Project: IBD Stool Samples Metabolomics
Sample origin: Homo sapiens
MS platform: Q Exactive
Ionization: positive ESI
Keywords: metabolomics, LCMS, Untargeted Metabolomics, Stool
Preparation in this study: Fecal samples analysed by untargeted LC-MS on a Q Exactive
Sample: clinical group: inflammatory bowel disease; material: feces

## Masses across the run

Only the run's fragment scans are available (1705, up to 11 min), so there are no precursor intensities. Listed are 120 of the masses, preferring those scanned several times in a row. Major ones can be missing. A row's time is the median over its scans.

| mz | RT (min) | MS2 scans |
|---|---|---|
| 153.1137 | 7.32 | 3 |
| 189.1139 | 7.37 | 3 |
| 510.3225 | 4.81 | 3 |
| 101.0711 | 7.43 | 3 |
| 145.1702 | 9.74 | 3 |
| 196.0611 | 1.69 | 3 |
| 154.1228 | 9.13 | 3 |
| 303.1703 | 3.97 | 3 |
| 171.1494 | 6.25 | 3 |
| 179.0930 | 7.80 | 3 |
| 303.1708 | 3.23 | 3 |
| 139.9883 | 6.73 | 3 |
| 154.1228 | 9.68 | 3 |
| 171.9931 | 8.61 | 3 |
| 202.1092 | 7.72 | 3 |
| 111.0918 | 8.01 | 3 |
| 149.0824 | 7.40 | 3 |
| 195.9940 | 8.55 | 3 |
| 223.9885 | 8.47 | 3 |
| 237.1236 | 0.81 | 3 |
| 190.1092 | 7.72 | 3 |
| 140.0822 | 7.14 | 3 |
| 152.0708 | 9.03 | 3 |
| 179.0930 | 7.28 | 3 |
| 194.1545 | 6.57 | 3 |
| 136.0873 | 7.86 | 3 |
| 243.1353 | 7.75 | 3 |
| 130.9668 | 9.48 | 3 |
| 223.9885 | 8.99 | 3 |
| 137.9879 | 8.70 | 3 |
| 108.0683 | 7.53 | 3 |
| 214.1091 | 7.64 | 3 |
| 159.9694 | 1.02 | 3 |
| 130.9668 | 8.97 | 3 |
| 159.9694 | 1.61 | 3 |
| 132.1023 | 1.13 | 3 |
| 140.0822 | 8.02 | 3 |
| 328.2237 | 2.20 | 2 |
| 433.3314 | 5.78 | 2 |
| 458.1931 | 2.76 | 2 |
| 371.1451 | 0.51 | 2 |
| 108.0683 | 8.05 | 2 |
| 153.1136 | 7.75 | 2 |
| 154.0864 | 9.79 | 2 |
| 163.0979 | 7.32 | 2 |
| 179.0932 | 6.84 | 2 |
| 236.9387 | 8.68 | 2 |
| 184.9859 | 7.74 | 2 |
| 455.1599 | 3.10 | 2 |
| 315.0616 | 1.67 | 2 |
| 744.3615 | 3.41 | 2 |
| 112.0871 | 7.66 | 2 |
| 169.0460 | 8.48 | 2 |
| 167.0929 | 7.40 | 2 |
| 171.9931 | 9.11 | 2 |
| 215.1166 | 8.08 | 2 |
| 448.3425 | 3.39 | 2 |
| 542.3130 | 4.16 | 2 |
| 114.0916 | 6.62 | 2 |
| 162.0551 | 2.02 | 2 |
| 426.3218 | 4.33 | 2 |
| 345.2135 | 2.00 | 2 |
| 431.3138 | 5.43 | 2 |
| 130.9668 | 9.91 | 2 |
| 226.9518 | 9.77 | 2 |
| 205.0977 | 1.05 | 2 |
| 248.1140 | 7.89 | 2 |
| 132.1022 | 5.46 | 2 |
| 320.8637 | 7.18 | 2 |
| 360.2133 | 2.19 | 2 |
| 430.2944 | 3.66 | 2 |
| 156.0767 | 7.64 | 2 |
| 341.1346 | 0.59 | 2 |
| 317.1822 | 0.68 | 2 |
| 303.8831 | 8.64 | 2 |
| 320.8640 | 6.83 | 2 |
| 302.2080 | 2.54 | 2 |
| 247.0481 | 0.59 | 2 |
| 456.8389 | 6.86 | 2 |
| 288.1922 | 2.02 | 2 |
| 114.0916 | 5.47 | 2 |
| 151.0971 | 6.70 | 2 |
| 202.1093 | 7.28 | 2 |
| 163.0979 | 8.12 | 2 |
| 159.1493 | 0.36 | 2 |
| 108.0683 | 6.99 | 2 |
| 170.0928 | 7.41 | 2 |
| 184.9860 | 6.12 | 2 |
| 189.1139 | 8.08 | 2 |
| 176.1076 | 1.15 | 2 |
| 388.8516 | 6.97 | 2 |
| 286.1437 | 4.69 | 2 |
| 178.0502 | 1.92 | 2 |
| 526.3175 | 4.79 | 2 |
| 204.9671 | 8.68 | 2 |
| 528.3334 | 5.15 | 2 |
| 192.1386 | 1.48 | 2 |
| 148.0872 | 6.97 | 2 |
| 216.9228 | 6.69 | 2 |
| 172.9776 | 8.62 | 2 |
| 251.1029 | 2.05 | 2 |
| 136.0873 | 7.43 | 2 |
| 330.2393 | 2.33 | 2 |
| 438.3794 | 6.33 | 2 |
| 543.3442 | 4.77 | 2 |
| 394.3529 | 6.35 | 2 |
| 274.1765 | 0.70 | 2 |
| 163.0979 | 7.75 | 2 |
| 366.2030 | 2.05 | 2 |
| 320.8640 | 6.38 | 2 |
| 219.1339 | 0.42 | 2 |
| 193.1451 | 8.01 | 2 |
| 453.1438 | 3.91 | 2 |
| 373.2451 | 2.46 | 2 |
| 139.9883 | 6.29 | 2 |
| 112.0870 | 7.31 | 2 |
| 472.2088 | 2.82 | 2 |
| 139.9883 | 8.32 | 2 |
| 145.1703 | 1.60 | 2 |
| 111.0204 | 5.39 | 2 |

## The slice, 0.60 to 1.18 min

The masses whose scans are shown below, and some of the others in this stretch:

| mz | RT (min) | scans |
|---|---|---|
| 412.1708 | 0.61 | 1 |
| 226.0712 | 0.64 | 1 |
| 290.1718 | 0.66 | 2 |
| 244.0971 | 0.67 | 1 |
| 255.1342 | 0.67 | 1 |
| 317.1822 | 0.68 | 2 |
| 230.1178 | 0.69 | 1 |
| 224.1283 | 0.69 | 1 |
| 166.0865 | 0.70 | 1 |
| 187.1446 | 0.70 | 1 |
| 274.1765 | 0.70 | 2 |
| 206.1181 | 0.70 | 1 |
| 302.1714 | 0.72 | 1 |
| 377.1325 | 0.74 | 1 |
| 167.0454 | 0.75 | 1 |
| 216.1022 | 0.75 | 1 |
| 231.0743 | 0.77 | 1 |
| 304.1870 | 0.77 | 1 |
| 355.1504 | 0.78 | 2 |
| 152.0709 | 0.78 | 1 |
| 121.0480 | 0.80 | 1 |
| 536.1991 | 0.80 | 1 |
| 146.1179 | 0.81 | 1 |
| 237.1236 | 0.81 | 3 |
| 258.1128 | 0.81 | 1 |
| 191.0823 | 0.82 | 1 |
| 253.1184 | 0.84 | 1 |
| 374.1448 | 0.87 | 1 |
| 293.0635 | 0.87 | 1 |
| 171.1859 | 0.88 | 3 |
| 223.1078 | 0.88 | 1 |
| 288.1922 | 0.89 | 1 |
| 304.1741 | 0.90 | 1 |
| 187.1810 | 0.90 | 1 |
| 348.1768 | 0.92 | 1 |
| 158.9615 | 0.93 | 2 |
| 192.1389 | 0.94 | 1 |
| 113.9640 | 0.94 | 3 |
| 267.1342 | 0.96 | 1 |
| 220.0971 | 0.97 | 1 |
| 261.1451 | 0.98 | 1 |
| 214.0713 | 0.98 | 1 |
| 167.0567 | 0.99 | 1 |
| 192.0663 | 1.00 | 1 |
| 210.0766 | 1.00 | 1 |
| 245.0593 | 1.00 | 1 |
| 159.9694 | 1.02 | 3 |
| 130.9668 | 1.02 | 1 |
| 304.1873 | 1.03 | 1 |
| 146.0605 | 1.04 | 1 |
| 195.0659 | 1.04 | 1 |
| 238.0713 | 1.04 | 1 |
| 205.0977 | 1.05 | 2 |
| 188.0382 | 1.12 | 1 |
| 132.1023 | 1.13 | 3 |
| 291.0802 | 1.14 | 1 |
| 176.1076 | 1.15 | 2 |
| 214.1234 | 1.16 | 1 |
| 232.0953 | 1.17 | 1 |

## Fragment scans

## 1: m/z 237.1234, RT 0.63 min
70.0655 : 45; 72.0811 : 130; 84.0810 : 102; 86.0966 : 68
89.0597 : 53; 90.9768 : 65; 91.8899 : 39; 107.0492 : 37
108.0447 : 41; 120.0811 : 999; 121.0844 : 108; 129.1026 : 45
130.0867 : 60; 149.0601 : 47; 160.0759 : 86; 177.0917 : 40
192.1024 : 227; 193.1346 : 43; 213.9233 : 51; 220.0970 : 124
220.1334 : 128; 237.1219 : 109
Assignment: C12H17N2O3+; most likely C12H16N2O3 as [M+H]+. No structure assigned.

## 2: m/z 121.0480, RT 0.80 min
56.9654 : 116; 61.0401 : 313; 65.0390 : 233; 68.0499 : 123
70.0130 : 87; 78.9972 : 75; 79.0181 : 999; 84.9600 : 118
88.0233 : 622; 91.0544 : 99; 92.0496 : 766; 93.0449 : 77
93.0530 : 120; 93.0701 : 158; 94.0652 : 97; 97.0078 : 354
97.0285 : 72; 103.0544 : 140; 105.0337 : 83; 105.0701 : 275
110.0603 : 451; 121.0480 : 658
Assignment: Unknown.

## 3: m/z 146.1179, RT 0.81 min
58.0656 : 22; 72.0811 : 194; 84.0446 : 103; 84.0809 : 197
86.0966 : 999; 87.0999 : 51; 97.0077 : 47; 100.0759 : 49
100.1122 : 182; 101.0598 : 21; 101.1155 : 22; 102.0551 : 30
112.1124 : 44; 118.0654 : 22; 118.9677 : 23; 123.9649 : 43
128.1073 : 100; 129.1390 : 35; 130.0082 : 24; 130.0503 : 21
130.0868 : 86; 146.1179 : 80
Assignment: Composition C7H16NO2+; not identified further.

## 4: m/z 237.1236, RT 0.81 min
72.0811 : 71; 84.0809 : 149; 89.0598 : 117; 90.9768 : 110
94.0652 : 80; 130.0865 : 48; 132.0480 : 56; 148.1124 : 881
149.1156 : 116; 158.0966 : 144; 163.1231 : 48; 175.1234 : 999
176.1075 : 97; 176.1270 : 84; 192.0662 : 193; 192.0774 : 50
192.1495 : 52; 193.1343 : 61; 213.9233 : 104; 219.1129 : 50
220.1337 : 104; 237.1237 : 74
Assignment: Composition C12H17N2O3+; not identified further.
Candidates for C12H18N2O4 [M+H-H2O]+, with the chance of each:
pyrraline, NC(CCCCn1c(C=O)ccc1CO)C(=O)O, p=15%
other, p=85%

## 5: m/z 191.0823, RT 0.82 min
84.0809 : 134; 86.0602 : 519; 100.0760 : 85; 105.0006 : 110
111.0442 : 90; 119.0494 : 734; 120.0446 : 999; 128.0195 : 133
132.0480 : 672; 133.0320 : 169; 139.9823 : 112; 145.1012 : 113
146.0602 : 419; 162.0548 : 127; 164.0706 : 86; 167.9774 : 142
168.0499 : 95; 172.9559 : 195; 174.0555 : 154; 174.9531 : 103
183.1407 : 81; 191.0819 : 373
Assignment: Tentatively 3-methyl-3,4-dihydro-1H-1,4-benzodiazepine-2,5-dione, CC1NC(=O)c2ccccc2NC1=O or a related isomer (C10H10N2O2, [M+H]+). A better scan would help confirm this.
Candidates for C10H10N2O2 [M+H]+, with the chance of each:
3-methyl-3,4-dihydro-1H-1,4-benzodiazepine-2,5-dione, CC1NC(=O)c2ccccc2NC1=O, p=40%
other, p=60%

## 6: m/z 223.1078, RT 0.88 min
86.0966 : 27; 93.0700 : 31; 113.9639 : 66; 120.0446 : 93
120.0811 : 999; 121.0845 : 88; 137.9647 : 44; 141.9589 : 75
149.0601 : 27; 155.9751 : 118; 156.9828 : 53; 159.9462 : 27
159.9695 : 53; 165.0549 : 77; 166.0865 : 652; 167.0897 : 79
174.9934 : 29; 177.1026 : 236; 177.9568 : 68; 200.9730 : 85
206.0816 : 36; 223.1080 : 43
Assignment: Formula C11H14N2O3, ion [M+H]+. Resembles Glycyl-L-phenylalanine (c1cccc(CC(NC(=O)CN)C(=O)O)c1) but not peak for peak; possibly an isomer.

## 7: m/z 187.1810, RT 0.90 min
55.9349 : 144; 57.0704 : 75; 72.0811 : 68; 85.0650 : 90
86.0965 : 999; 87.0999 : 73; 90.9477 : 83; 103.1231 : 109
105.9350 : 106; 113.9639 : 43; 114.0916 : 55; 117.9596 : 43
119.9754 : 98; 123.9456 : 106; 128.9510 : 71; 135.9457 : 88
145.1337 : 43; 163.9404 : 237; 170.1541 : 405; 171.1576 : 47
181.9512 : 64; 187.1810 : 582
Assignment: C10H23N2O+; most likely C10H22N2O as [M+H]+. No structure assigned.

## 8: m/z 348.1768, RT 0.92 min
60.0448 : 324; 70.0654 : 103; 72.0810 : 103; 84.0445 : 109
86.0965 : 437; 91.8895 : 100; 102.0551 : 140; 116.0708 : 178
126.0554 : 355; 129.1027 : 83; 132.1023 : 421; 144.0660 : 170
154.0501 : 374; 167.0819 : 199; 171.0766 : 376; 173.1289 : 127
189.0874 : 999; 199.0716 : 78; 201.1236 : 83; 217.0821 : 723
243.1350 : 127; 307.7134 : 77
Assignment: C14H26N3O7+; most likely C14H25N3O7 as [M+H]+. No structure assigned.

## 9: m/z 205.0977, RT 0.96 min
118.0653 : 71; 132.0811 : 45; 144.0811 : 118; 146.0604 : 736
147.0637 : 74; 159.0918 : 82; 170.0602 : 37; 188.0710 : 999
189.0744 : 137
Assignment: Neutral formula C11H12N2O2 ([M+H]+); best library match Tryptophan, SMILES NC(Cc1c[nH]c2ccccc12)C(=O)O. Could also be O=C(O)CNCc1c[nH]c2ccccc12.

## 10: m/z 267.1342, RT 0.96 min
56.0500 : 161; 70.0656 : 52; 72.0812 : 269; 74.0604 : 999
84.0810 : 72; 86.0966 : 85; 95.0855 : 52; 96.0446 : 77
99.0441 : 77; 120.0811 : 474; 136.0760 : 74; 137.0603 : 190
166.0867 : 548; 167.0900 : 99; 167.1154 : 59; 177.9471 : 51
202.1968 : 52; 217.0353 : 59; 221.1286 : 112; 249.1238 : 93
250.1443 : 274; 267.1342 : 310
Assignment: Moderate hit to H-Thr-Phe-OH, CC(O)C(N)C(=O)NC(Cc1ccccc1)C(=O)O; C13H18N2O4 as [M+H]+. The formula is firmer than the structure.

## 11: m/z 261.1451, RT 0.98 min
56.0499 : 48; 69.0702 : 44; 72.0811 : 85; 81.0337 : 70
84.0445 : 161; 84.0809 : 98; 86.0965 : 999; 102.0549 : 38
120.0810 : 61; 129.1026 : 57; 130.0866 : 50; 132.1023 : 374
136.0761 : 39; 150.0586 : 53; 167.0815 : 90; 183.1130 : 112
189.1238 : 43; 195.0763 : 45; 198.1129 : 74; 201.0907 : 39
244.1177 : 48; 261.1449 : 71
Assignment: C11H21N2O5+; most likely C11H20N2O5 as [M+H]+. No structure assigned.
Candidates for C11H20N2O5 [M+H]+, with the chance of each:
gamma-Glutamylleucine, CC(C)CC(NC(=O)CCC(N)C(=O)O)C(=O)O, p=18%
gamma-Glu-Ile, CCC(C)C(NC(=O)CCC(N)C(=O)O)C(=O)O, p=11%
2-[[(4S)-4-amino-4-carboxybutanoyl]amino]hexanoic acid, CCCCC(NC(=O)CCC(N)C(=O)O)C(=O)O, p=3%
other, p=68%

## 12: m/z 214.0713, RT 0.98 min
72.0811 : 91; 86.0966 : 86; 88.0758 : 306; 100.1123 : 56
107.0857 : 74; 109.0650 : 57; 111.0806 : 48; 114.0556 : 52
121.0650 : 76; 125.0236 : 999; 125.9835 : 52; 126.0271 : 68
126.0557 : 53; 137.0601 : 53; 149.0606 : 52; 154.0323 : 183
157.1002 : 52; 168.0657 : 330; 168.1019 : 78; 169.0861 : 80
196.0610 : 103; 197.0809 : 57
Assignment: C9H12NO5+; most likely C9H11NO5 as [M+H]+. No structure assigned.
Candidates for C9H11NO5 [M+H]+, with the chance of each:
CC(NC(=O)c1ccc(CO)o1)C(=O)O (in silico), p=11%
other, p=89%

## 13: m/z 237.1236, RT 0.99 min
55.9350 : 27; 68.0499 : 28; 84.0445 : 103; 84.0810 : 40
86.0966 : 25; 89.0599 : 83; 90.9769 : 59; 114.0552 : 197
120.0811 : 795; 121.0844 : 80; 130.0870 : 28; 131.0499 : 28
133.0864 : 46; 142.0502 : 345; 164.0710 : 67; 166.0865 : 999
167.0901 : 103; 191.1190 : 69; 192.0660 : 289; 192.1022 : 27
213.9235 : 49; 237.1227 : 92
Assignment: Composition C12H17N2O3+; not identified further.
Candidates for C12H16N2O3 [M+H]+, with the chance of each:
Ala-phe, CC(N)C(=O)NC(Cc1ccccc1)C(=O)O, p=29%
2-(ethylcarbamoylamino)-3-phenylpropanoic acid, CCNC(=O)NC(Cc1ccccc1)C(=O)O, p=8%
beta-Ala-Phe, NCCC(=O)NC(Cc1ccccc1)C(=O)O, p=3%
other, p=60%

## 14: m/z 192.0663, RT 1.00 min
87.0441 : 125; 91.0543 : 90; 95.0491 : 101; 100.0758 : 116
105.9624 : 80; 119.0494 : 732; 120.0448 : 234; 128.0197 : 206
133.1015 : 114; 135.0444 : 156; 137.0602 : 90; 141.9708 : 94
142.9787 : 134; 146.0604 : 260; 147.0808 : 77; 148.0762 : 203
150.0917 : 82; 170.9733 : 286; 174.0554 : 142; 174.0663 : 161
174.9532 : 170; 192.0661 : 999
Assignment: C10H10NO3+; most likely C10H9NO3 as [M+H]+. No structure assigned. A better scan would help confirm this.
Candidates for C10H9NO3 [M+H]+, with the chance of each:
prop-2-ynyl 5-amino-2-hydroxybenzoate, C#CCOC(=O)c1cc(N)ccc1O, p=12%
5-hydroxyindole-3-acetic acid, O=C(O)Cc1c[nH]c2ccc(O)cc12, p=11%
C#CCNc1cc(C(=O)O)ccc1O (in silico), p=11%
other, p=66%

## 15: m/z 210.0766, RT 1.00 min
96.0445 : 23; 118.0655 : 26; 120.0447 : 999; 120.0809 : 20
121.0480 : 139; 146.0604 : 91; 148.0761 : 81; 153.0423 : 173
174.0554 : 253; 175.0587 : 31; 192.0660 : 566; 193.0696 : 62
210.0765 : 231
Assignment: C10H12NO4+; most likely C10H11NO4 as [M+H]+. No structure assigned.
Candidates for C10H11NO4 [M+H]+, with the chance of each:
CC(=O)CNc1cc(C(=O)O)ccc1O, p=22%
other, p=78%

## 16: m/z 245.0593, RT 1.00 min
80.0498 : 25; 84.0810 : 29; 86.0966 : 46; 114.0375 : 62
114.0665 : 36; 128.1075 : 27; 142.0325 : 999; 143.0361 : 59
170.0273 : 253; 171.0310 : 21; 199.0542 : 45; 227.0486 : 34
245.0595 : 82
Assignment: C9H13N2O4S+; most likely C9H12N2O4S as [M+H]+. No structure assigned.
Candidates for C9H12N2O4S [M+H]+, with the chance of each:
O=C(O)CNC(=O)C1CSC2CCC(=O)N21 (in silico), p=10%
O=C(O)CNC(=O)C12CCC(=O)N1CCS2 (in silico), p=5%
other, p=85%

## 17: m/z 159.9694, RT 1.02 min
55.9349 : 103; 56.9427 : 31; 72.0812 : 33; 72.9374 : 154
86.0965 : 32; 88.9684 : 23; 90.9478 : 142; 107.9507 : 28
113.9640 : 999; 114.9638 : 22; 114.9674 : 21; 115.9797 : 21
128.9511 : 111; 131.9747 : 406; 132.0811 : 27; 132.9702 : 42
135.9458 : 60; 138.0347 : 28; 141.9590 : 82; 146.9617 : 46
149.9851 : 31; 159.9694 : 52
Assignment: Likely inorganic or metal-containing ion.

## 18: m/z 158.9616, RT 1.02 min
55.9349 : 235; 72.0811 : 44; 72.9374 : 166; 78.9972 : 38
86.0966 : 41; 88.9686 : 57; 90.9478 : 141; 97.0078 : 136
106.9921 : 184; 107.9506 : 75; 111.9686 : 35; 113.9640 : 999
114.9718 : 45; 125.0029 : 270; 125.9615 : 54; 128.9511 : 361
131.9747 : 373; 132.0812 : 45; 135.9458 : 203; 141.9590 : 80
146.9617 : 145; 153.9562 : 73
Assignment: Likely salt cluster ion.

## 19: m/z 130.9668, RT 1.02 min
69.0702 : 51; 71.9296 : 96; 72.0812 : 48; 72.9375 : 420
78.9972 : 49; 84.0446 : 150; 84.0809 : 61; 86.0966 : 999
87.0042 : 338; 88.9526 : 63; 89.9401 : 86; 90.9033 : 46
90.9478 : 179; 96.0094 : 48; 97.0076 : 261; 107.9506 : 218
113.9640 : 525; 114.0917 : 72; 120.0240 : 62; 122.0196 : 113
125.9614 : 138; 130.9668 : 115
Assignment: Probably not a sample metabolite as such: iron adduct ion, FeC2H5NO2+.

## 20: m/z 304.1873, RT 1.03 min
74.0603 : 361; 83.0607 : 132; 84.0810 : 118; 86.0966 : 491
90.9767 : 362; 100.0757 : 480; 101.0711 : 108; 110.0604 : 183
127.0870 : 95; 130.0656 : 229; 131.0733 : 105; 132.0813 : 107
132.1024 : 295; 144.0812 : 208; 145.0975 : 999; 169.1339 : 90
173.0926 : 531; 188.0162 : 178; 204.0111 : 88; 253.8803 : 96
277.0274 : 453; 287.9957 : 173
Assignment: C13H26N3O5+; most likely C13H25N3O5 as [M+H]+. No structure assigned.
Candidates for C13H25N3O5 [M+H]+, with the chance of each:
Ala-Thr-Leu, CC(C)CC(NC(=O)C(NC(=O)C(C)N)C(C)O)C(=O)O, p=8%
Ala-Thr-Ile, CCC(C)C(NC(=O)C(NC(=O)C(C)N)C(C)O)C(=O)O, p=5%
other, p=87%

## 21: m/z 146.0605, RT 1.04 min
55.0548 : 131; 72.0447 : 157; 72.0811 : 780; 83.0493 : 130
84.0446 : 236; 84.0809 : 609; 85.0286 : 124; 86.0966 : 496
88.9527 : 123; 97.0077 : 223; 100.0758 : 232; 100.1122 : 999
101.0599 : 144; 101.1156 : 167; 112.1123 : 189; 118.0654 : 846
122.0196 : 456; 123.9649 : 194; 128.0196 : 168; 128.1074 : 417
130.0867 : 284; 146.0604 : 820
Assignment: Composition C9H8NO+; not identified further. A better scan would help confirm this. Much of the strong signal is not assigned to this ion.

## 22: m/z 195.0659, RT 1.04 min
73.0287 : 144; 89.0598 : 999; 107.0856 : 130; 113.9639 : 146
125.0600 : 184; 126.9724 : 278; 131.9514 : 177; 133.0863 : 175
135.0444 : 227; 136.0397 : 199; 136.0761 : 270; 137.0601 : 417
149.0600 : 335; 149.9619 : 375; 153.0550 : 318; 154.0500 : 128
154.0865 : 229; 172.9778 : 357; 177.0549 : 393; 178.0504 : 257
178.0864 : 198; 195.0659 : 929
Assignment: C10H11O4+; most likely C10H10O4 as [M+H]+. No structure assigned.

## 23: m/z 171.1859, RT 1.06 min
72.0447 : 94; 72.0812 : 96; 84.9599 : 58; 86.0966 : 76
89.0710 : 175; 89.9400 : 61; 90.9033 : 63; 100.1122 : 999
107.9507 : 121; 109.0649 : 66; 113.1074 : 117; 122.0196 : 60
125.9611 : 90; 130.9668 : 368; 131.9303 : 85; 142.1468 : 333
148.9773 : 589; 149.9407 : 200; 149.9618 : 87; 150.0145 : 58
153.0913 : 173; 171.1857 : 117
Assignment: Composition C10H23N2+; not identified further. A better scan would help confirm this.

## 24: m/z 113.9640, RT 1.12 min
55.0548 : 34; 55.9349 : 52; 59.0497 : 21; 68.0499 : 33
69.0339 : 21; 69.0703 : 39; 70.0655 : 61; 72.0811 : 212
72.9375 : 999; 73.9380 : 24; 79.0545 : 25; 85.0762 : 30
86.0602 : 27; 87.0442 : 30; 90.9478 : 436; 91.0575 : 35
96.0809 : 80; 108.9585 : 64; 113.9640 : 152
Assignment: Probably not a sample metabolite as such: iron adduct ion, FeC2H4NO+.

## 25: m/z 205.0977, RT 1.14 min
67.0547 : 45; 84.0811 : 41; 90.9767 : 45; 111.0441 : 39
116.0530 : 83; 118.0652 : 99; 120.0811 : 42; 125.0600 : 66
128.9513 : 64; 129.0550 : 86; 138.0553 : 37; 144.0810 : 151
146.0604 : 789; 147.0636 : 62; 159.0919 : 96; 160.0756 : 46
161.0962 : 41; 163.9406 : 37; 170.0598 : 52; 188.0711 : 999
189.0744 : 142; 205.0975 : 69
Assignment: Formula C11H12N2O2, ion [M+H]+. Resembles Tryptophan (NC(Cc1c[nH]c2ccccc12)C(=O)O) but not peak for peak; possibly an isomer. Could also be O=C(O)CNCc1c[nH]c2ccccc12.

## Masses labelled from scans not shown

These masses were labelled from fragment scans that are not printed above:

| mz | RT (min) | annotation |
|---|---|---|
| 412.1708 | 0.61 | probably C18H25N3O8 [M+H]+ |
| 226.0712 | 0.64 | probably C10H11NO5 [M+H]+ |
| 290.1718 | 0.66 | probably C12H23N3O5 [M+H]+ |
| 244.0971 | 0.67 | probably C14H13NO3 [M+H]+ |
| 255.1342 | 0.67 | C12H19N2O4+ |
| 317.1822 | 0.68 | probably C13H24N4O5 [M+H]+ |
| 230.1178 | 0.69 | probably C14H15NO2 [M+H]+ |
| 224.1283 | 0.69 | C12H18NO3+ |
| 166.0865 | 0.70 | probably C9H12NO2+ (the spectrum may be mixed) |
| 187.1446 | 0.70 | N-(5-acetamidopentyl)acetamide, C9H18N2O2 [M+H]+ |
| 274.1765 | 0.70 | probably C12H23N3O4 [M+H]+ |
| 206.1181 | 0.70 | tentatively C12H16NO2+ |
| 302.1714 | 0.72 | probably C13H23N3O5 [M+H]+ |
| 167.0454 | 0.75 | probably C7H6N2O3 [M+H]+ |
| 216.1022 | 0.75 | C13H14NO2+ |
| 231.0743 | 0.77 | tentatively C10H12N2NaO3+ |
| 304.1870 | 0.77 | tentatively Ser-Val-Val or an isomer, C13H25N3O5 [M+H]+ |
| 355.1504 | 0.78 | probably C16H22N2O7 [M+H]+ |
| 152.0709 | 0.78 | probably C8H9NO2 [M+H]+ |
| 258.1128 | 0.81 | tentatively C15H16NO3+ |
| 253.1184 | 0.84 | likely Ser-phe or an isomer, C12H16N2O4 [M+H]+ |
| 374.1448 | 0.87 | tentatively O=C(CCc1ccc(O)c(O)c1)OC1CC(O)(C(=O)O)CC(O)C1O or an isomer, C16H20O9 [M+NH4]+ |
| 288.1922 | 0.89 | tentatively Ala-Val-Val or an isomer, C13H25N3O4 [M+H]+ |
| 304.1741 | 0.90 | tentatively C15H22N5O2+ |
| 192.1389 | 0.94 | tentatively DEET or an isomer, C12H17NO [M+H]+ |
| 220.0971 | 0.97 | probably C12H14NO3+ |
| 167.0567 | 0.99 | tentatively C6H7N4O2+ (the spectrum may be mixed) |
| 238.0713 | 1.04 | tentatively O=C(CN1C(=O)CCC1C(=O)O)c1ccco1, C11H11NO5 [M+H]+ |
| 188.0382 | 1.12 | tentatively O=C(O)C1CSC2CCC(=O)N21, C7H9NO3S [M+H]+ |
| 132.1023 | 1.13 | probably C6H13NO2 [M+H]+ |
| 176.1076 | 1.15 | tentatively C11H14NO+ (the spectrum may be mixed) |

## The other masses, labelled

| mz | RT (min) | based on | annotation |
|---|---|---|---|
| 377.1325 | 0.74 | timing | probably [M+Na]+ of the molecule that gives 355.1504 (C16H22N2O7) |
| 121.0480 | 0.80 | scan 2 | unlabelled |
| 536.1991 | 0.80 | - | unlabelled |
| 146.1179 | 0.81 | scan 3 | C7H16NO2+ |
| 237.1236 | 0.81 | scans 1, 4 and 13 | probably C12H16N2O3 [M+H]+ |
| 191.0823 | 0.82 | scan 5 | tentatively 3-methyl-3,4-dihydro-1H-1,4-benzodiazepine-2,5-dione or an isomer, C10H10N2O2 [M+H]+ |
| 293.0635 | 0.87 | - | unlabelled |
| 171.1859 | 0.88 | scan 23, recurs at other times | probably C10H23N2+ (perhaps background, or a peak's tail) |
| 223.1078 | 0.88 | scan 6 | tentatively Glycyl-L-phenylalanine or an isomer, C11H14N2O3 [M+H]+ |
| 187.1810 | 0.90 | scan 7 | probably C10H22N2O [M+H]+ |
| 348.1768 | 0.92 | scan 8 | probably C14H25N3O7 [M+H]+ |
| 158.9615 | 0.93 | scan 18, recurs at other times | probably a salt cluster ion (perhaps background, or a peak's tail) |
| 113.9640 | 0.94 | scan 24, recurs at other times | probably an iron adduct ion (perhaps background, or a peak's tail) |
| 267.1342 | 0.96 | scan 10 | tentatively H-Thr-Phe-OH or an isomer, C13H18N2O4 [M+H]+ |
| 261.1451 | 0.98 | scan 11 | probably C11H20N2O5 [M+H]+ |
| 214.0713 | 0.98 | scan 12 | probably C9H11NO5 [M+H]+ |
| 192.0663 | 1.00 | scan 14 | probably C10H9NO3 [M+H]+ |
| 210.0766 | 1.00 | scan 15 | probably C10H11NO4 [M+H]+ |
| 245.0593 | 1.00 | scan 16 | probably C9H12N2O4S [M+H]+ |
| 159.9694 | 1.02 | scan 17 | probably an inorganic or metal-containing ion |
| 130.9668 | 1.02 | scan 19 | probably an iron adduct ion |
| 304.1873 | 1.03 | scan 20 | probably C13H25N3O5 [M+H]+ |
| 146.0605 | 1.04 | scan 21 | probably C9H8NO+ (the spectrum may be mixed) |
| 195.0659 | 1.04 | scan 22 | probably C10H10O4 [M+H]+ |
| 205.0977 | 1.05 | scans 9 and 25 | putatively Tryptophan or an isomer, C11H12N2O2 [M+H]+ |
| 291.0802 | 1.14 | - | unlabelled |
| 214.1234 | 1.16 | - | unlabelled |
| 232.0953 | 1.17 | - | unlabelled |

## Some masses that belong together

- At 0.78 min, 2 masses probably come from one molecule, C16H22N2O7: 355.1504 [M+H]+ and 377.1325 [M+Na]+.